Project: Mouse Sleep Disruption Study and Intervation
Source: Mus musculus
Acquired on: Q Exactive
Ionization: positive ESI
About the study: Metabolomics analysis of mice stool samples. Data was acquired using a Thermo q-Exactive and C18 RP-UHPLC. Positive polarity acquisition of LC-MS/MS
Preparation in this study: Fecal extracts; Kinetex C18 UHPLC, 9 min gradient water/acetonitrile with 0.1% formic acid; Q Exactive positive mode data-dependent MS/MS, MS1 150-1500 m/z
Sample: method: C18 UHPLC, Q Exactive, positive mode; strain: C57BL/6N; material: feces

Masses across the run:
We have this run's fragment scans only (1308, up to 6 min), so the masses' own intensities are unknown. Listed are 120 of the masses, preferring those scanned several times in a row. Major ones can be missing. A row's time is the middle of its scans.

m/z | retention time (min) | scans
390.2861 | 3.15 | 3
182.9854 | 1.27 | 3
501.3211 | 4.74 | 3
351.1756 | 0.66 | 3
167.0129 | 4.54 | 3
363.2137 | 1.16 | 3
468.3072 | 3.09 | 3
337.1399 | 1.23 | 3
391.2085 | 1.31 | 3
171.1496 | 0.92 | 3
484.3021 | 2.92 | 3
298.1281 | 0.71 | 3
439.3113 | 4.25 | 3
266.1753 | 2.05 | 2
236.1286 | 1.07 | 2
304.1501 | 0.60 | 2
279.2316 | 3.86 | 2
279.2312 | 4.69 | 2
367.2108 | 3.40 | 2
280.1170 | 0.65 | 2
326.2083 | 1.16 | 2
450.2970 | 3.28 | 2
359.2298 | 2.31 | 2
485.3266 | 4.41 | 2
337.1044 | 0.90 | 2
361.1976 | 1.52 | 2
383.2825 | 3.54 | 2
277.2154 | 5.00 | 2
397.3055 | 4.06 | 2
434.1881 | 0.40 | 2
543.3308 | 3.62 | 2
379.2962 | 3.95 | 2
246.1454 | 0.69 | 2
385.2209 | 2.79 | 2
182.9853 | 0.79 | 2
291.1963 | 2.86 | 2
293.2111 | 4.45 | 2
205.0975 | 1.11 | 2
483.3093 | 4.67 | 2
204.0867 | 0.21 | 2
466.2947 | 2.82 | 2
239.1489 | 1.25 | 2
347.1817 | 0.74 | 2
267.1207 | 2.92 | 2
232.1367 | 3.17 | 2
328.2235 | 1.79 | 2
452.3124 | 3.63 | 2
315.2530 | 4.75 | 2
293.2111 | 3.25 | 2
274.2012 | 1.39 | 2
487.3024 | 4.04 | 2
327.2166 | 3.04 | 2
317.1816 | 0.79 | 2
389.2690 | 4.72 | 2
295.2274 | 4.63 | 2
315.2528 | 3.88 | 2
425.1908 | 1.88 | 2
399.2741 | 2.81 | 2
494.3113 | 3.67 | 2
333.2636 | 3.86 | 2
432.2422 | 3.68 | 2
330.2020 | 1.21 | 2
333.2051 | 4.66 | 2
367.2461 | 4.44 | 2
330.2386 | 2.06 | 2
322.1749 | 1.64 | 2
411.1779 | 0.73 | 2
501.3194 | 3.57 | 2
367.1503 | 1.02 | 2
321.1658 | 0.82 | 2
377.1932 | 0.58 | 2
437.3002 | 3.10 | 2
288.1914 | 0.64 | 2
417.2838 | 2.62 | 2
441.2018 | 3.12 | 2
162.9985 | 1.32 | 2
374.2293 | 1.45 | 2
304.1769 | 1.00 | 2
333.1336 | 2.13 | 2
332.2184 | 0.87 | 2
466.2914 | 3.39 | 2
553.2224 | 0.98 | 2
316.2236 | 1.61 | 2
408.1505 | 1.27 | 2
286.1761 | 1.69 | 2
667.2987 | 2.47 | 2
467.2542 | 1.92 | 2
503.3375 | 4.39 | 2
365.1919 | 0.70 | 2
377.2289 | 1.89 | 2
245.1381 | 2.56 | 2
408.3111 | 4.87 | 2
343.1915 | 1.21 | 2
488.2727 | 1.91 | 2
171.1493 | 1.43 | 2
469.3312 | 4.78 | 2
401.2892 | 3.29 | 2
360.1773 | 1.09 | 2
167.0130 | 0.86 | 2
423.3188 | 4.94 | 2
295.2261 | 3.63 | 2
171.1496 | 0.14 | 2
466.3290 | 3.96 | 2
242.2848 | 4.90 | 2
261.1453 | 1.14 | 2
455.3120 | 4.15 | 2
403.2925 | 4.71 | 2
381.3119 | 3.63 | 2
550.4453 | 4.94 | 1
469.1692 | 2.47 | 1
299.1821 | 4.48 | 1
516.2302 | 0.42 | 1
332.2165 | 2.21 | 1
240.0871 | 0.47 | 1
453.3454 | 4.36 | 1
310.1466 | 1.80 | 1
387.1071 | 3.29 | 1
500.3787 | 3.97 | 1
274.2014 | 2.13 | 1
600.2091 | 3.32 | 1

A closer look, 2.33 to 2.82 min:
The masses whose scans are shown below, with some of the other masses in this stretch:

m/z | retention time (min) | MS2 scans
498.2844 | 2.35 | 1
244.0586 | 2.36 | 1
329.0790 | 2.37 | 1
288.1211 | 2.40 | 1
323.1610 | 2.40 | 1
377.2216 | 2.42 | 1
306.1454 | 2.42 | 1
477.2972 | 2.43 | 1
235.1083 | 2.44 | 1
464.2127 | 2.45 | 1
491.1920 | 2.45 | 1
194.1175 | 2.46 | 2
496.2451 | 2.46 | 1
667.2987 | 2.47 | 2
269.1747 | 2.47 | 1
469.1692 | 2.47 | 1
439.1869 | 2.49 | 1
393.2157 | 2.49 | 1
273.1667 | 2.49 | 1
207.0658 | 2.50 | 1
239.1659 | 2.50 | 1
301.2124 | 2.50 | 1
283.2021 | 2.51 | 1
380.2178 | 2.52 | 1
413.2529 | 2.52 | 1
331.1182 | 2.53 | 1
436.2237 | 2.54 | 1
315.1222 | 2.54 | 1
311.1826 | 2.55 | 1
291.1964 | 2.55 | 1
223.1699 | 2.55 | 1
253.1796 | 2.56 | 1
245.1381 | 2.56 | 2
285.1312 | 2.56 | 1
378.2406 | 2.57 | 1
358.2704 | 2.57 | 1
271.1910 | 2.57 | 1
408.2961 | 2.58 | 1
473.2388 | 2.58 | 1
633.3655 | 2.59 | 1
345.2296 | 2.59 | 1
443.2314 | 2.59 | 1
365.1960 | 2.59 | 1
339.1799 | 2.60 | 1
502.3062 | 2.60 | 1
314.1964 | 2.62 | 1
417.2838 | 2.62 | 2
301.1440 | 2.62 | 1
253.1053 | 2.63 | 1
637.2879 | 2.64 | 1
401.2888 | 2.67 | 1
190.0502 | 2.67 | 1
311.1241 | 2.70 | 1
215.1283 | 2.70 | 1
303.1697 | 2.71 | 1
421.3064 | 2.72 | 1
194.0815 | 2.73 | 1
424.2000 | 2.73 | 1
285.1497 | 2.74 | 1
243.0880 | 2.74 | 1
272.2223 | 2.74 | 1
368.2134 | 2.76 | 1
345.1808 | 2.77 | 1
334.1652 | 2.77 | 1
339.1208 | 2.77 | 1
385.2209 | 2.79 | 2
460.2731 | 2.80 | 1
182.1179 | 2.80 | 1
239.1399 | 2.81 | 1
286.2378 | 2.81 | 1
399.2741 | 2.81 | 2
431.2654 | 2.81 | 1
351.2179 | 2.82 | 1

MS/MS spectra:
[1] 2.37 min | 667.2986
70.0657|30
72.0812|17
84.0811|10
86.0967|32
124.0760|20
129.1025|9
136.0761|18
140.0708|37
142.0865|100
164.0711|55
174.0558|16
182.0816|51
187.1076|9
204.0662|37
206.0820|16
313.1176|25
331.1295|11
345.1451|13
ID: Tentative composition C34H43N4O10+. Estimated probability 0.59.
Peaks:
345.1451 = C18H21N2O5+
331.1295 = C17H19N2O5+
313.1176 = C17H17N2O4+
206.0820 = C11H12NO3+
204.0662 = C11H10NO3+
187.1076 = C8H15N2O3+
182.0816 = C9H12NO3+
174.0558 = C10H8NO2+
164.0711 = C9H10NO2+
142.0865 = C7H12NO2+
140.0708 = C7H10NO2+
136.0761 = C8H10NO+
129.1025 = C6H13N2O+
124.0760 = C7H10NO+
86.0967 = C5H12N+
84.0811 = C5H10N+
72.0812 = C4H10N+
70.0657 = C4H8N+

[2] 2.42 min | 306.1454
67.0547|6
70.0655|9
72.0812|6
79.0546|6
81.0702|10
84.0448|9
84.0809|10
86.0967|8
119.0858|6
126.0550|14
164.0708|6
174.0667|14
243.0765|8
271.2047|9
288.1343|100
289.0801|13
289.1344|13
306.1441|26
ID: Formula only (level 4): C15H19N3O4, [M+H]+.
Peaks:
306.1441 = C15H20N3O4+ precursor
288.1343 = C15H18N3O3+ (loss of H2O)
243.0765 = C13H11N2O3+
174.0667 = C9H8N3O+
164.0708 = C9H10NO2+
126.0550 = C6H8NO2+
119.0858 = C9H11+
86.0967 = C5H12N+
84.0809 = C5H10N+
84.0448 = C4H6NO+
81.0702 = C6H9+
79.0546 = C6H7+
72.0812 = C4H10N+
70.0655 = C4H8N+
67.0547 = C5H7+

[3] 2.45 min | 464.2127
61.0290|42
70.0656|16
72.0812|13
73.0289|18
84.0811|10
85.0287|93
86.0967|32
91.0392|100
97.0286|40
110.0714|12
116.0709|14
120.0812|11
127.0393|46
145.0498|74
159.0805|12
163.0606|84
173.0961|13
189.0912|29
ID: Ion formula C20H34NO11+; adduct and structure open. Estimated probability 1.00.
Peaks:
189.0912 = C12H13O2+
173.0961 = C12H13O+
163.0606 = C6H11O5+
159.0805 = C11H11O+
145.0498 = C6H9O4+
127.0393 = C6H7O3+
97.0286 = C5H5O2+
91.0392 = C3H7O3+
85.0287 = C4H5O2+
73.0289 = C3H5O2+
61.0290 = C2H5O2+

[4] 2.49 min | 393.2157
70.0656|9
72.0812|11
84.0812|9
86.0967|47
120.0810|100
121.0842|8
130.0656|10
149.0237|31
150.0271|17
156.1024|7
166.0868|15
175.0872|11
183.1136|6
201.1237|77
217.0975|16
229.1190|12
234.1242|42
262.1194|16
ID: [M+H]+ of C19H28N4O5; a weak lead is Asn-Ile-Phe, CCC(C)C(NC(=O)C(N)CC(N)=O)C(=O)NC(Cc1ccccc1)C(=O)O or something close to it. Estimated probability 0.51.
Peaks:
262.1194 = C13H16N3O3+
234.1242 = C12H16N3O2+
229.1190 = C10H17N2O4+
217.0975 = C12H13N2O2+
201.1237 = C9H17N2O3+
183.1136 = C9H15N2O2+
175.0872 = C10H11N2O+
166.0868 = C9H12NO2+
156.1024 = C8H14NO2+
149.0237 = C8H5O3+
130.0656 = C9H8N+
120.0810 = C8H10N+
86.0967 = C5H12N+
84.0812 = C5H10N+
72.0812 = C4H10N+
70.0656 = C4H8N+

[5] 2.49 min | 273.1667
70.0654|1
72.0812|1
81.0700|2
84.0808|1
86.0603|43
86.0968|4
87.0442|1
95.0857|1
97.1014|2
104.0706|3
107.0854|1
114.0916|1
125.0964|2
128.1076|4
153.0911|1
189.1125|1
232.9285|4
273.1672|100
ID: Reads as inorganic or metal-containing ion. This scan alone may not settle the call. Estimated probability 0.78.

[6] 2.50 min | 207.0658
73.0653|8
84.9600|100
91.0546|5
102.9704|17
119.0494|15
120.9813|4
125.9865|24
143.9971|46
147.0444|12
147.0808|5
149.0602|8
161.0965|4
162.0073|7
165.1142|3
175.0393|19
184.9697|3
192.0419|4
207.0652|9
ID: Likely calcium adduct ion: CaC5H15N2O4+. Estimated probability 0.87.

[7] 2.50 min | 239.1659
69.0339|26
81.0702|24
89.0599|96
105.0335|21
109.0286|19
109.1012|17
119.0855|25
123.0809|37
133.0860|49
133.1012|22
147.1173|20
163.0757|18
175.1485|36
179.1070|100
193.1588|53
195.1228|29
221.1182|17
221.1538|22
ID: C14H23O3+; most likely C14H22O3 as [M+H]+. No structure assigned. Estimated probability 0.88.
Peaks:
221.1538 = C14H21O2+ (loss of H2O)
193.1588 = C13H21O+ (loss of CH2O2)
179.1070 = C11H15O2+ (loss of C3H8O)
175.1485 = C13H19+ (loss of CH2O2 + H2O)
147.1173 = C11H15+ (loss of C3H8O3)
133.1012 = C10H13+
123.0809 = C8H11O+
119.0855 = C9H11+
109.1012 = C8H13+
109.0286 = C6H5O2+
105.0335 = C7H5O+
81.0702 = C6H9+
69.0339 = C4H5O+

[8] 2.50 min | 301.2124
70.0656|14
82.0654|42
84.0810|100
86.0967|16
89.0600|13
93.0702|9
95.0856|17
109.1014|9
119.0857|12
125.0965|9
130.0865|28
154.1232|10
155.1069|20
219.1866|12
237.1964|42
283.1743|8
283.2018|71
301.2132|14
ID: C15H29N2O4+; most likely C15H28N2O4 as [M+H]+. No structure assigned. Estimated probability 0.84. Class: Carboxylic acids and derivatives.
Peaks:
301.2132 = C15H29N2O4+ precursor
283.2018 = C15H27N2O3+ (loss of H2O)
237.1964 = C14H25N2O+ (loss of CH2O2 + H2O)
219.1866 = C14H23N2+
155.1069 = C9H15O2+
154.1232 = C9H16NO+
130.0865 = C6H12NO2+
125.0965 = C8H13O+
119.0857 = C9H11+
109.1014 = C8H13+
95.0856 = C7H11+
93.0702 = C7H9+
86.0967 = C5H12N+
84.0810 = C5H10N+
82.0654 = C5H8N+
70.0656 = C4H8N+

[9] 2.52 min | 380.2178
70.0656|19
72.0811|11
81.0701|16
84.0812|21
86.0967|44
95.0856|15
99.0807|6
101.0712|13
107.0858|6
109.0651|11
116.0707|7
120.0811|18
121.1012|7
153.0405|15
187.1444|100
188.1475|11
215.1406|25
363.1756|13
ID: [M+H]+ of C19H29N3O5; a weak lead is Thr-Ile-Phe, CCC(C)C(NC(=O)C(N)C(C)O)C(=O)NC(Cc1ccccc1)C(=O)O or something close to it. Estimated probability 0.50.
Peaks:
215.1406 = C10H19N2O3+
187.1444 = C9H19N2O2+
121.1012 = C9H13+
120.0811 = C8H10N+
116.0707 = C5H10NO2+
109.0651 = C7H9O+
107.0858 = C8H11+
101.0712 = C4H9N2O+
99.0807 = C6H11O+
95.0856 = C7H11+
86.0967 = C5H12N+
84.0812 = C5H10N+
81.0701 = C6H9+
72.0811 = C4H10N+
70.0656 = C4H8N+

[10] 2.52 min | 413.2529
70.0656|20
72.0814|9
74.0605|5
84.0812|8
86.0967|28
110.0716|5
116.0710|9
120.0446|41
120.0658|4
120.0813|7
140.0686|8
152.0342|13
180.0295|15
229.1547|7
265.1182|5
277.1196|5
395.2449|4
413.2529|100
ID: Fragments with one fitting formula: 120.0813 C8H10N+, 120.0658 C4H10NO3+, 116.0710 C5H10NO2+, 86.0967 C5H12N+, 84.0812 C5H10N+, 74.0605 C3H8NO+, 72.0814 C4H10N+, 70.0656 C4H8N+. Commonly read as 120.0813 (phenylalanine immonium), 86.0967 (leucine or isoleucine immonium), 84.0812 (lysine or pipecolate immonium), though other structures fit. Formula: undetermined. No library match.

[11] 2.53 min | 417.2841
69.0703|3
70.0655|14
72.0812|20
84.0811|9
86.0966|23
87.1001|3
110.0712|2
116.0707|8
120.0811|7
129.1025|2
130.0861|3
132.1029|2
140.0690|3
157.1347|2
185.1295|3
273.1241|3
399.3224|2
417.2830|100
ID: Fragments with one fitting formula: 157.1347 C8H17N2O+, 132.1029 C6H14NO2+, 120.0811 C8H10N+, 116.0707 C5H10NO2+, 110.0712 C5H8N3+, 86.0966 C5H12N+, 84.0811 C5H10N+, 72.0812 C4H10N+, 70.0655 C4H8N+, 69.0703 C5H9+. Commonly read as 120.0811 (phenylalanine immonium), 86.0966 (leucine or isoleucine immonium), 84.0811 (lysine or pipecolate immonium), though other structures fit. Formula: undetermined. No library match.

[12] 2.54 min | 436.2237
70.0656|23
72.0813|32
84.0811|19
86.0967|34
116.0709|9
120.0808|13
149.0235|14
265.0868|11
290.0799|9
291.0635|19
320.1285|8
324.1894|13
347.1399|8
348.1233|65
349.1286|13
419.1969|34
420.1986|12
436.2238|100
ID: C25H30N3O4+; most likely C25H29N3O4 as [M+H]+. No structure assigned. Estimated probability 0.88.
Ranked candidates for C25H29N3O4 [M+H]+:
Cadabicine, O=C1C=Cc2ccc(O)c(c2)Oc2ccc(cc2)C=CC(=O)NCCCNCCCCN1: 0.22
O=C1C=Cc2ccc(cc2)Oc2cc(ccc2O)C=CC(=O)NCCCNCCCCN1 (in silico): 0.06
other: 0.72
Peaks:
436.2238 = C25H30N3O4+ precursor
419.1969 = C25H27N2O4+ (loss of NH3)
348.1233 = C21H18NO4+ (loss of C4H12N2)
347.1399 = C21H19N2O3+ (loss of C4H11NO)
320.1285 = C20H18NO3+
291.0635 = C16H9N3O3+•
290.0799 = C18H12NO3+
265.0868 = C17H13O3+
149.0235 = C8H5O3+
120.0808 = C8H10N+
116.0709 = C5H10NO2+
86.0967 = C5H12N+
84.0811 = C5H10N+
72.0813 = C4H10N+
70.0656 = C4H8N+

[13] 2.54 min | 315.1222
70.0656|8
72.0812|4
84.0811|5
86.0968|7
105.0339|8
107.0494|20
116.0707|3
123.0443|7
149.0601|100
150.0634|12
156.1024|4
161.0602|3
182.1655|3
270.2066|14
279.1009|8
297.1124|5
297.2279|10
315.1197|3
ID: C18H19O5+; most likely C18H18O5 as [M+H]+. No structure assigned. This scan alone may not settle the call. Estimated probability 0.73.
Peaks:
315.1197 = C18H19O5+ precursor
297.1124 = C18H17O4+ (loss of H2O)
279.1009 = C18H15O3+ (loss of 2 H2O)
149.0601 = C9H9O2+
123.0443 = C7H7O2+
107.0494 = C7H7O+
105.0339 = C7H5O+

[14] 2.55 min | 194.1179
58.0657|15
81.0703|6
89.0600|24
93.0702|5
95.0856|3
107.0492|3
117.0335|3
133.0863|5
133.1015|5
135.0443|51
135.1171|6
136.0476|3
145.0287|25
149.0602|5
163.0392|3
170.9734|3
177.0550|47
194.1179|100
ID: Tentative composition C11H16NO2+. Estimated probability 0.79.
Ranked candidates for C11H16NO2 [M]+:
(4-carboxyphenyl)methyl-trimethylazanium, C[N+](C)(C)Cc1ccc(C(=O)O)cc1: 0.16
other: 0.84
Peaks:
194.1179 = C11H16NO2+ precursor
149.0602 = C9H9O2+ (loss of C2H7N)
135.1171 = C10H15+ (loss of CHNO2)
135.0443 = C8H7O2+ (loss of C3H9N)
133.1015 = C10H13+ (loss of CH3NO2)
117.0335 = C8H5O+
107.0492 = C7H7O+ (loss of C4H9NO)
95.0856 = C7H11+ (loss of C4H5NO2)
93.0702 = C7H9+
81.0703 = C6H9+
58.0657 = C3H8N+

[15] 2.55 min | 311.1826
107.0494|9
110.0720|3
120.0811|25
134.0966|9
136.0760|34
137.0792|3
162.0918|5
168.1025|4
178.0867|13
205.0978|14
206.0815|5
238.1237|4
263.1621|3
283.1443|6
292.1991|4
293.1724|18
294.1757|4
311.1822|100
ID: Neutral losses: H2O to 293.1724. Fragments with one fitting formula: 134.0966 C9H12N+, 120.0811 C8H10N+. Commonly read as 120.0811 (phenylalanine immonium), though other structures fit. Formula: undetermined. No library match.

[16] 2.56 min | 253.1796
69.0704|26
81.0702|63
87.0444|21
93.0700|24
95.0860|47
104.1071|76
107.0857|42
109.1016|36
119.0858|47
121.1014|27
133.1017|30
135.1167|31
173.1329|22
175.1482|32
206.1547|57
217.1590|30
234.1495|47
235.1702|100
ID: Neutral losses: H2O to 235.1702, 2 H2O to 217.1590. Fragments with one fitting formula: 135.1167 C10H15+, 133.1017 C10H13+, 121.1014 C9H13+, 119.0858 C9H11+, 109.1016 C8H13+, 107.0857 C8H11+, 104.1071 C5H14NO+, 95.0860 C7H11+, 93.0700 C7H9+, 87.0444 C4H7O2+, 81.0702 C6H9+, 69.0704 C5H9+. Commonly read as 104.1071 (choline), though other structures fit. Formula: undetermined. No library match.

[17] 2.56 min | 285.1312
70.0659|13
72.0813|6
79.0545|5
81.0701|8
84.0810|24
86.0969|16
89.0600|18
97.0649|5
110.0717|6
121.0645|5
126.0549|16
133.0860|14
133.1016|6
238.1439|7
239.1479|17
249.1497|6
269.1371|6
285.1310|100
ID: Fragments with one fitting formula: 133.1016 C10H13+, 89.0600 C4H9O2+, 86.0969 C5H12N+, 84.0810 C5H10N+, 81.0701 C6H9+, 79.0545 C6H7+, 72.0813 C4H10N+, 70.0659 C4H8N+. Commonly read as 89.0600 (polyethylene glycol unit), 86.0969 (leucine or isoleucine immonium), 84.0810 (lysine or pipecolate immonium), though other structures fit. Formula: undetermined. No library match.

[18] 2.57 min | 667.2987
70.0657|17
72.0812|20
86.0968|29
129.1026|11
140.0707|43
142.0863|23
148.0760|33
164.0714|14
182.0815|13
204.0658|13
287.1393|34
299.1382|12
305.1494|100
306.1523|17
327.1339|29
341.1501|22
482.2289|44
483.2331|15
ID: C34H43N4O10+; most likely C34H42N4O10 as [M+H]+. No structure assigned. Estimated probability 0.77.
Peaks:
482.2289 = C26H32N3O6+
341.1501 = C19H21N2O4+
327.1339 = C18H19N2O4+
305.1494 = C16H21N2O4+
299.1382 = C17H19N2O3+
287.1393 = C16H19N2O3+
204.0658 = C11H10NO3+
182.0815 = C9H12NO3+
164.0714 = C9H10NO2+
148.0760 = C9H10NO+
142.0863 = C7H12NO2+
140.0707 = C7H10NO2+
129.1026 = C6H13N2O+
86.0968 = C5H12N+
72.0812 = C4H10N+
70.0657 = C4H8N+

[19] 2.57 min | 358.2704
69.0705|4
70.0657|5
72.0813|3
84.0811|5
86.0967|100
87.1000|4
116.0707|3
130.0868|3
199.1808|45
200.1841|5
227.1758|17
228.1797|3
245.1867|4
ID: C18H36N3O4+; most likely C18H35N3O4 as [M+H]+. No structure assigned. Estimated probability 0.98.
Ranked candidates for C18H35N3O4 [M+H]+:
Leu-leu-leu, CC(C)CC(N)C(=O)NC(CC(C)C)C(=O)NC(CC(C)C)C(=O)O: 0.15
Ile-Ile-Ile, CCC(C)C(N)C(=O)NC(C(=O)NC(C(=O)O)C(C)CC)C(C)CC: 0.04
other: 0.81
Peaks:
227.1758 = C12H23N2O2+
199.1808 = C11H23N2O+
86.0967 = C5H12N+
84.0811 = C5H10N+
70.0657 = C4H8N+

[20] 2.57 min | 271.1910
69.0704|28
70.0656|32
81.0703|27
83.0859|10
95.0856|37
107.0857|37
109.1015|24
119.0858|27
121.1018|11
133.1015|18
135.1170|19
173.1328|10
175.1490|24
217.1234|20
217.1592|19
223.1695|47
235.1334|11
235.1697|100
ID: Neutral losses: 2 H2O to 235.1697, 3 H2O to 217.1592. Fragments with one fitting formula: 135.1170 C10H15+, 121.1018 C9H13+, 109.1015 C8H13+, 107.0857 C8H11+, 95.0856 C7H11+, 83.0859 C6H11+, 81.0703 C6H9+, 70.0656 C4H8N+, 69.0704 C5H9+. Commonly read as 70.0656 (proline immonium), though other structures fit. Formula: undetermined. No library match.

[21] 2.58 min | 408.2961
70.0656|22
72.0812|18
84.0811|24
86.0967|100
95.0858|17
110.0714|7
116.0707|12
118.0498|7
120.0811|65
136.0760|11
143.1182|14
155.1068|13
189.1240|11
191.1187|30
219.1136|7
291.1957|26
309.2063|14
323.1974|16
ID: Fragments with one fitting formula: 120.0811 C8H10N+, 118.0498 C4H8NO3+, 116.0707 C5H10NO2+, 95.0858 C7H11+, 86.0967 C5H12N+, 84.0811 C5H10N+, 72.0812 C4H10N+, 70.0656 C4H8N+. Commonly read as 120.0811 (phenylalanine immonium), 86.0967 (leucine or isoleucine immonium), 84.0811 (lysine or pipecolate immonium), though other structures fit. Formula: undetermined. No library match.

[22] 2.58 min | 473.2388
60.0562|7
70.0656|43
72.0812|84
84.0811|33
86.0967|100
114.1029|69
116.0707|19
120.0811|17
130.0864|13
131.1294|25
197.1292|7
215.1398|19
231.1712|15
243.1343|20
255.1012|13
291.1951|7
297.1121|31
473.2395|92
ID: C24H33N4O6+; most likely C24H32N4O6 as [M+H]+. No structure assigned. This scan alone may not settle the call. Estimated probability 0.86.
Peaks:
473.2395 = C24H33N4O6+ precursor
297.1121 = C18H17O4+
291.1951 = C18H27O3+
255.1012 = C16H15O3+
243.1343 = C11H19N2O4+
231.1712 = C11H23N2O3+
215.1398 = C10H19N2O3+
197.1292 = C10H17N2O2+
131.1294 = C5H15N4+
130.0864 = C6H12NO2+
120.0811 = C8H10N+
116.0707 = C5H10NO2+
114.1029 = C5H12N3+
86.0967 = C5H12N+
84.0811 = C5H10N+
72.0812 = C4H10N+
70.0656 = C4H8N+

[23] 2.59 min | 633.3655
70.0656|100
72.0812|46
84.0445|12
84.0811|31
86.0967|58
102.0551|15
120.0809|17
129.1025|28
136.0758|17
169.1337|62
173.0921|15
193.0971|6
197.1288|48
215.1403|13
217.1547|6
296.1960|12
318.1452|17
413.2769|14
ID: C31H49N6O8+; most likely C31H48N6O8 as [M+H]+. No structure assigned. Estimated probability 0.90.
Ranked candidates for C31H48N6O8 [M+H]+:
CC(C)C(NC(=O)C(NC(=O)C(NC(=O)C1CCCN1C(=O)C(Cc1ccc(O)cc1)NC(=O)CN)C(C)C)C(C)C)C(=O)O (in silico): 0.22
other: 0.78
Peaks:
413.2769 = C20H37N4O5+
318.1452 = C16H20N3O4+
217.1547 = C10H21N2O3+
215.1403 = C10H19N2O3+
197.1288 = C10H17N2O2+
193.0971 = C10H13N2O2+
173.0921 = C7H13N2O3+
169.1337 = C9H17N2O+
136.0758 = C8H10NO+
129.1025 = C6H13N2O+
120.0809 = C8H10N+
102.0551 = C4H8NO2+
86.0967 = C5H12N+
84.0811 = C5H10N+
84.0445 = C4H6NO+
72.0812 = C4H10N+
70.0656 = C4H8N+

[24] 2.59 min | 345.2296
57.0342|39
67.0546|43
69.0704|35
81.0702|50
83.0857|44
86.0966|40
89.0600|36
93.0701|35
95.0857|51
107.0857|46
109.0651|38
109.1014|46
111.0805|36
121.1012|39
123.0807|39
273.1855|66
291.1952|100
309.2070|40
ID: Fragments with one fitting formula: 121.1012 C9H13+, 109.1014 C8H13+, 107.0857 C8H11+, 95.0857 C7H11+, 93.0701 C7H9+, 89.0600 C4H9O2+, 86.0966 C5H12N+, 83.0857 C6H11+, 81.0702 C6H9+, 69.0704 C5H9+, 67.0546 C5H7+, 57.0342 C3H5O+. Commonly read as 89.0600 (polyethylene glycol unit), 86.0966 (leucine or isoleucine immonium), though other structures fit. Formula: undetermined. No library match.

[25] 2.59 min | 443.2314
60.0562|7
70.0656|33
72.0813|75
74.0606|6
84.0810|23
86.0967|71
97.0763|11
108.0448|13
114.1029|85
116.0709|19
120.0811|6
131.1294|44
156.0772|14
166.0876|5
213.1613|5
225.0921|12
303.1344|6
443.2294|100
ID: Fragments with one fitting formula: 131.1294 C5H15N4+, 120.0811 C8H10N+, 116.0709 C5H10NO2+, 108.0448 C6H6NO+, 97.0763 C5H9N2+, 86.0967 C5H12N+, 84.0810 C5H10N+, 74.0606 C3H8NO+, 72.0813 C4H10N+, 70.0656 C4H8N+. Commonly read as 86.0967 (leucine or isoleucine immonium), 84.0810 (lysine or pipecolate immonium), 70.0656 (proline immonium), though other structures fit. Formula candidates: C23H31N4O5+ 0.11. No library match.

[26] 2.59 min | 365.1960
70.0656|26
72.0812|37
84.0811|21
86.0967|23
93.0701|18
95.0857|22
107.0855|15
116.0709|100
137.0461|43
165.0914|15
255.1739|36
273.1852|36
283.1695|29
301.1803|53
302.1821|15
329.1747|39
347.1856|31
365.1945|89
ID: Neutral losses: H2O to 347.1856, 2 H2O to 329.1747, CH2O2 + H2O to 301.1803. Fragments with one fitting formula: 116.0709 C5H10NO2+, 107.0855 C8H11+, 95.0857 C7H11+, 93.0701 C7H9+, 86.0967 C5H12N+, 84.0811 C5H10N+, 72.0812 C4H10N+, 70.0656 C4H8N+. Commonly read as 86.0967 (leucine or isoleucine immonium), 84.0811 (lysine or pipecolate immonium), 70.0656 (proline immonium), though other structures fit. Formula candidates: C21H25N4O2+ 0.09. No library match.

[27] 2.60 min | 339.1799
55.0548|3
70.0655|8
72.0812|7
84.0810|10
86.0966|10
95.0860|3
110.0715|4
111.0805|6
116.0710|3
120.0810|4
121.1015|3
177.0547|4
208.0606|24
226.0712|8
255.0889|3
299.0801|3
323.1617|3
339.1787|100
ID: Fragments with one fitting formula: 121.1015 C9H13+, 120.0810 C8H10N+, 116.0710 C5H10NO2+, 95.0860 C7H11+, 86.0966 C5H12N+, 84.0810 C5H10N+, 72.0812 C4H10N+, 70.0655 C4H8N+, 55.0548 C4H7+. Commonly read as 120.0810 (phenylalanine immonium), 86.0966 (leucine or isoleucine immonium), 84.0810 (lysine or pipecolate immonium), though other structures fit. Formula candidates: C12H28N4O5P+ 0.09. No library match.

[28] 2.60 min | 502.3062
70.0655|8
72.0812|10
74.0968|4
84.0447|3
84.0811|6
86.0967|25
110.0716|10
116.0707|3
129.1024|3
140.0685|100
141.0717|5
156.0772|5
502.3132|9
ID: Tentative composition C23H44N5O5S+. This ion alone may not settle the call. Estimated probability 0.57.
Peaks:
156.0772 = C6H10N3O2+
140.0685 = C5H8N4O+•
110.0716 = C5H8N3+
86.0967 = C5H12N+
84.0811 = C5H10N+
72.0812 = C4H10N+
70.0655 = C4H8N+

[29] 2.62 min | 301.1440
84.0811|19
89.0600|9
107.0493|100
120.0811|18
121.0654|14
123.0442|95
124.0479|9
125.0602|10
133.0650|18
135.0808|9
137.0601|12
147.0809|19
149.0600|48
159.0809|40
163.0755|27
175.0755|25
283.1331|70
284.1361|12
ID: The ion is best explained as C18H21O4+.
Peaks:
283.1331 = C18H19O3+ (loss of H2O)
175.0755 = C11H11O2+
163.0755 = C10H11O2+
159.0809 = C11H11O+
149.0600 = C9H9O2+
147.0809 = C10H11O+
137.0601 = C8H9O2+
135.0808 = C9H11O+
133.0650 = C9H9O+
125.0602 = C7H9O2+
123.0442 = C7H7O2+
121.0654 = C8H9O+
107.0493 = C7H7O+

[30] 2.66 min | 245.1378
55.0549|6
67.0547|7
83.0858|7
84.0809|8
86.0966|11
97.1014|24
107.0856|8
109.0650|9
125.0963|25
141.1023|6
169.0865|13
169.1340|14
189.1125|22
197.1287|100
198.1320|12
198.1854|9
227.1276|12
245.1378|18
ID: Neutral losses: H2O to 227.1276. Fragments with one fitting formula: 107.0856 C8H11+, 97.1014 C7H13+, 86.0966 C5H12N+, 84.0809 C5H10N+, 83.0858 C6H11+, 67.0547 C5H7+, 55.0549 C4H7+. Formula: undetermined. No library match.

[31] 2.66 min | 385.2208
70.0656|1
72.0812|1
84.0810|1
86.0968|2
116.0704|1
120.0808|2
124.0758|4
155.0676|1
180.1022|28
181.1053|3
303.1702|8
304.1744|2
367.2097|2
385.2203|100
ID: Tentative composition C18H34NaO7+. This ion alone may not settle the call.

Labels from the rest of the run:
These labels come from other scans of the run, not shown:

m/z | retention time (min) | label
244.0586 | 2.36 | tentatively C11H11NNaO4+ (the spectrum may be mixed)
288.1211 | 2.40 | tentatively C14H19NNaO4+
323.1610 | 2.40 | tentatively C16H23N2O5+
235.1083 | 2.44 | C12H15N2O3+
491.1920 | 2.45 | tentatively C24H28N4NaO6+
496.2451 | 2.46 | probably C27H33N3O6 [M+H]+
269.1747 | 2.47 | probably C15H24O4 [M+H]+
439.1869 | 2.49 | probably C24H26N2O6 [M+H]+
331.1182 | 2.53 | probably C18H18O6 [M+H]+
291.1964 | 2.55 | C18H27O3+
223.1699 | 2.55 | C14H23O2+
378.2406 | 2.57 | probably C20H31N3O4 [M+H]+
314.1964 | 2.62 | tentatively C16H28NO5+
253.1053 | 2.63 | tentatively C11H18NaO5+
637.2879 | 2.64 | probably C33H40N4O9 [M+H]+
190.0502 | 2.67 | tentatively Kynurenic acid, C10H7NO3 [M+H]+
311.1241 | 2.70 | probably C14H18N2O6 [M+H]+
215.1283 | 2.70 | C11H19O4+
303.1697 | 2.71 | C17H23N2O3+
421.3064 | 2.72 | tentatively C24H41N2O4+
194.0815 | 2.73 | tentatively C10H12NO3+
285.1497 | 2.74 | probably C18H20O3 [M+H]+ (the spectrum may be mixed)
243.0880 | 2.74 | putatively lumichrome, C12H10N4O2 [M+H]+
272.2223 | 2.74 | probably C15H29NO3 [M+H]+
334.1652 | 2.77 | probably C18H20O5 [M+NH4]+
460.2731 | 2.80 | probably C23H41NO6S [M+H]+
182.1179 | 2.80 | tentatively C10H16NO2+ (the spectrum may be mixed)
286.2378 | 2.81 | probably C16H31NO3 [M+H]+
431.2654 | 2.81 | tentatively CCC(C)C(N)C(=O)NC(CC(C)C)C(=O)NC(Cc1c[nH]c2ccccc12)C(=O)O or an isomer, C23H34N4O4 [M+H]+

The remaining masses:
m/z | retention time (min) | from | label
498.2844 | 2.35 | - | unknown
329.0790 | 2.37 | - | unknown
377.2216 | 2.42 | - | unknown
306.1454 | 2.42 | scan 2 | probably C15H19N3O4 [M+H]+
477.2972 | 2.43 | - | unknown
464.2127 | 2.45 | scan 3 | C20H34NO11+
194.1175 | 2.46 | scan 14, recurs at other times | tentatively C11H16NO2+ (perhaps background, or a peak's tail)
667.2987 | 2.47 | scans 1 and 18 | probably C34H42N4O10 [M+H]+
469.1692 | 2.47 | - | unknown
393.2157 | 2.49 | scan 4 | tentatively Asn-Ile-Phe or an isomer, C19H28N4O5 [M+H]+
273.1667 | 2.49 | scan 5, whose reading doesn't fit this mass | unknown
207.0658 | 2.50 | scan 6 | probably a calcium adduct ion
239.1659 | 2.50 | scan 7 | probably C14H22O3 [M+H]+
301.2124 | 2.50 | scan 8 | probably C15H28N2O4 [M+H]+
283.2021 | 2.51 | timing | probably [M+H-H2O]+ of the molecule that gives 301.2124 (C15H28N2O4)
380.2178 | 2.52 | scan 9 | tentatively Thr-Ile-Phe or an isomer, C19H29N3O5 [M+H]+
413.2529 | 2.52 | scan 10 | unknown
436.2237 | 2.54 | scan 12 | probably C25H29N3O4 [M+H]+
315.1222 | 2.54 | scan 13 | probably C18H18O5 [M+H]+
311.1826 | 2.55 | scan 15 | unknown
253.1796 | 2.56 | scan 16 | unknown
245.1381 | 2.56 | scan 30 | unknown
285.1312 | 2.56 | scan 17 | unknown
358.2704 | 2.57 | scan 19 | probably C18H35N3O4 [M+H]+
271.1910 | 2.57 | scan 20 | unknown
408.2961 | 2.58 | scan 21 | unknown
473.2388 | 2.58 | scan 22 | probably C24H32N4O6 [M+H]+
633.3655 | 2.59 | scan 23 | probably C31H48N6O8 [M+H]+
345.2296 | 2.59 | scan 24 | unknown
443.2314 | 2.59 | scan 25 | unknown
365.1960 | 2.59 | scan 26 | unknown
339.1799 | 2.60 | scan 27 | unknown
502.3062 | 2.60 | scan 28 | tentatively C23H44N5O5S+
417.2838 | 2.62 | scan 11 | unknown
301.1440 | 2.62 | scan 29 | C18H21O4+
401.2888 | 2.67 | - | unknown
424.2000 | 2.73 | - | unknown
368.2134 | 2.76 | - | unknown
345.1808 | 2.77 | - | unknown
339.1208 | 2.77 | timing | probably [M+Na]+ of the molecule that gives 334.1652 (C18H20O5)
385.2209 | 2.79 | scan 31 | tentatively C18H34NaO7+
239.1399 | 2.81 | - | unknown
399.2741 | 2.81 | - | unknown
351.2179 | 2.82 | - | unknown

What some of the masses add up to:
- At 2.50 min, 2 masses probably come from one molecule, C15H28N2O4: 301.2124 [M+H]+ and 283.2021 [M+H-H2O]+.
- At 2.77 min, 2 masses probably come from one molecule, C18H20O5: 334.1652 [M+NH4]+ and 339.1208 [M+Na]+.